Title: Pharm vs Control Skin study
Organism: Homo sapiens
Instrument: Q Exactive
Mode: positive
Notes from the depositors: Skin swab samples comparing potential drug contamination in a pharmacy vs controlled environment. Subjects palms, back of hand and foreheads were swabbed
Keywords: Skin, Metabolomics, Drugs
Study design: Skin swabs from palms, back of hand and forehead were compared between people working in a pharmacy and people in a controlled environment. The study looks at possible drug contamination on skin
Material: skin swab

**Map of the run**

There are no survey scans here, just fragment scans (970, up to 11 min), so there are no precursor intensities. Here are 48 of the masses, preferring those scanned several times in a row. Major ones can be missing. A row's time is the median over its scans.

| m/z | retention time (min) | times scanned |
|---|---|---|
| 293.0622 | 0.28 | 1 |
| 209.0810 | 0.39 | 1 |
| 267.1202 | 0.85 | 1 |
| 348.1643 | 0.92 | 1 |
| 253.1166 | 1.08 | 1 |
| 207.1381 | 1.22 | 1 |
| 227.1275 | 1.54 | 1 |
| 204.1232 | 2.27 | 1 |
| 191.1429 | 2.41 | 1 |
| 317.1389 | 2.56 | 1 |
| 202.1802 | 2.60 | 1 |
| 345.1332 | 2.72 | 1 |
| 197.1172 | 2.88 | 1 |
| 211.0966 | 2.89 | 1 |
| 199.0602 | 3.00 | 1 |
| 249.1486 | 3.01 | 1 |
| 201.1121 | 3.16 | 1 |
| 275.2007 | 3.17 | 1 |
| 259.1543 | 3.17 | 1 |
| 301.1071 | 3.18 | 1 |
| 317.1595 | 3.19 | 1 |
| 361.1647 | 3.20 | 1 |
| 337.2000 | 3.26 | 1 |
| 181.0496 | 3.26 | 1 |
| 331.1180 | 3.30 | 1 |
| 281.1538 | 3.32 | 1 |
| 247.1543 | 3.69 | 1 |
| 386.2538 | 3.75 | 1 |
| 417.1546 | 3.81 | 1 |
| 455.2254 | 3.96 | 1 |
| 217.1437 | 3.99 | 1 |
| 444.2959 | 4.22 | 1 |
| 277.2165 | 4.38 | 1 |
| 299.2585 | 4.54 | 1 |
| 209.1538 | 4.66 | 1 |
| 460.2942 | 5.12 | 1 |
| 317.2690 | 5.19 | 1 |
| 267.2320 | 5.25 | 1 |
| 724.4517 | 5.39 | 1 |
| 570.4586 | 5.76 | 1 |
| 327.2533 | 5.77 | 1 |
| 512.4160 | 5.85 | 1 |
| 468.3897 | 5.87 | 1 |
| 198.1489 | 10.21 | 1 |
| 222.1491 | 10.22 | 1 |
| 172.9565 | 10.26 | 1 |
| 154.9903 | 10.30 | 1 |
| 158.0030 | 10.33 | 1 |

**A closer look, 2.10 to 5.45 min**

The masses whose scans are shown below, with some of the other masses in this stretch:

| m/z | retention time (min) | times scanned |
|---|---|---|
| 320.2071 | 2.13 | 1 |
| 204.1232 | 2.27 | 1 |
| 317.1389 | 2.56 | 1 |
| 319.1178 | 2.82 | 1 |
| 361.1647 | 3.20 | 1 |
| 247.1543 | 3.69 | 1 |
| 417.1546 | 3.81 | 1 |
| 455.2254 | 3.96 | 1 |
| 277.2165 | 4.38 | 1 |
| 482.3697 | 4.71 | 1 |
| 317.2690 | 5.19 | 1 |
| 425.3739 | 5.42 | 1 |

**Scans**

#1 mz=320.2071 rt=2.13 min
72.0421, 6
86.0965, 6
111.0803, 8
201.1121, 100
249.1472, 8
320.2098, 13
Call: Best ion formula, uncertain: C15H30NO6+. This ion alone may not settle the call.
Fragment ions: 111.0803 = C7H11O+; 201.1121 = C10H17O4+ (loss of C5H13NO2); 320.2098 = C15H30NO6+ precursor

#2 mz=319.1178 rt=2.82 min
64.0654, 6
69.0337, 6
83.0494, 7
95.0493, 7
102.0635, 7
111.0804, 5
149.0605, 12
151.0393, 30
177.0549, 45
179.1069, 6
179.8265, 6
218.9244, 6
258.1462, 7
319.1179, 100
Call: C17H19O6+; most likely C17H18O6 as [M+H]+. No structure assigned.
Fragment ions: 69.0337 = C4H5O+; 83.0494 = C5H7O+; 95.0493 = C6H7O+; 111.0804 = C7H11O+; 149.0605 = C9H9O2+ (loss of C8H10O4); 151.0393 = C8H7O3+ (loss of C9H12O3); 177.0549 = C10H9O3+ (loss of C7H10O3); 179.1069 = C11H15O2+ (loss of C6H4O4); 319.1179 = C17H19O6+ precursor
Ranked candidates for C17H18O6 [M+H]+: COc1ccc(O)c(C(=O)C(CO)c2ccc(O)c(OC)c2)c1 0.05; Erone, COc1cc(C(=O)C(CO)Oc2ccccc2OC)ccc1O 0.04; COc1cc(C(=O)C(CO)c2ccc(O)c(OC)c2)ccc1O 0.04; something else 0.87

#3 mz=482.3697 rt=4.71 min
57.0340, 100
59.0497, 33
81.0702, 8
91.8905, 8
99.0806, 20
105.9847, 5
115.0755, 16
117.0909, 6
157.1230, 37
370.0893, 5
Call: C24H52NO8+; most likely C24H48O8 as [M+NH4]+. No structure assigned. Class: Organooxygen compounds.
Fragment ions: 57.0340 = C3H5O+; 59.0497 = C3H7O+; 81.0702 = C6H9+; 99.0806 = C6H11O+; 115.0755 = C6H11O2+; 117.0909 = C6H13O2+; 157.1230 = C9H17O2+
Ranked candidates for C24H48O8 [M+NH4]+: C=CCOCC(C)OCC(C)OCC(C)OCC(C)OCC(C)OCC(C)OCC(C)O (in silico) 0.22; something else 0.78

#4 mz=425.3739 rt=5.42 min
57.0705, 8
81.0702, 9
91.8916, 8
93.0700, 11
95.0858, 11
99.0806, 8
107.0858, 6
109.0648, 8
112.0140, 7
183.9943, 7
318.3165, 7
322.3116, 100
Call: [M+H]+ of C25H48N2O3; a weak lead is CCCCCCCCC=CCCCCCCCC(=O)NCCC[N+](C)(C)CC(=O)[O-] or something close to it. Class: Carboxylic acids and derivatives.
Fragment ions: 57.0705 = C4H9+; 81.0702 = C6H9+; 93.0700 = C7H9+; 95.0858 = C7H11+; 99.0806 = C6H11O+; 107.0858 = C8H11+; 109.0648 = C7H9O+; 318.3165 = C22H40N+ (loss of C3H9NO3); 322.3116 = C21H40NO+ (loss of C4H9NO2)

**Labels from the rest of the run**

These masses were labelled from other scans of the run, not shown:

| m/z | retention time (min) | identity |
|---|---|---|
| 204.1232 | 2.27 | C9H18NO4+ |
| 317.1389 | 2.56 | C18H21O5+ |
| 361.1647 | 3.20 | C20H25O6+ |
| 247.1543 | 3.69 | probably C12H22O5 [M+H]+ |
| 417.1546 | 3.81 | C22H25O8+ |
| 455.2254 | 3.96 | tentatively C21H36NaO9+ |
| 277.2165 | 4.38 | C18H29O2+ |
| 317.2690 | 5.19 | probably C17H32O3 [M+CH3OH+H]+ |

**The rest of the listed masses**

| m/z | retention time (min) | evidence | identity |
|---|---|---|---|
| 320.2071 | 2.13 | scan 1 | tentatively C15H30NO6+ |
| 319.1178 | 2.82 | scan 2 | probably C17H18O6 [M+H]+ |
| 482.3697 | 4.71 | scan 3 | probably C24H48O8 [M+NH4]+ |
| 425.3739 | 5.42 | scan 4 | tentatively CCCCCCCCC=CCCCCCCCC(=O)NCCC[N+](C)(C)CC(=O)[O-] or an isomer, C25H48N2O3 [M+H]+, usually a lab contaminant |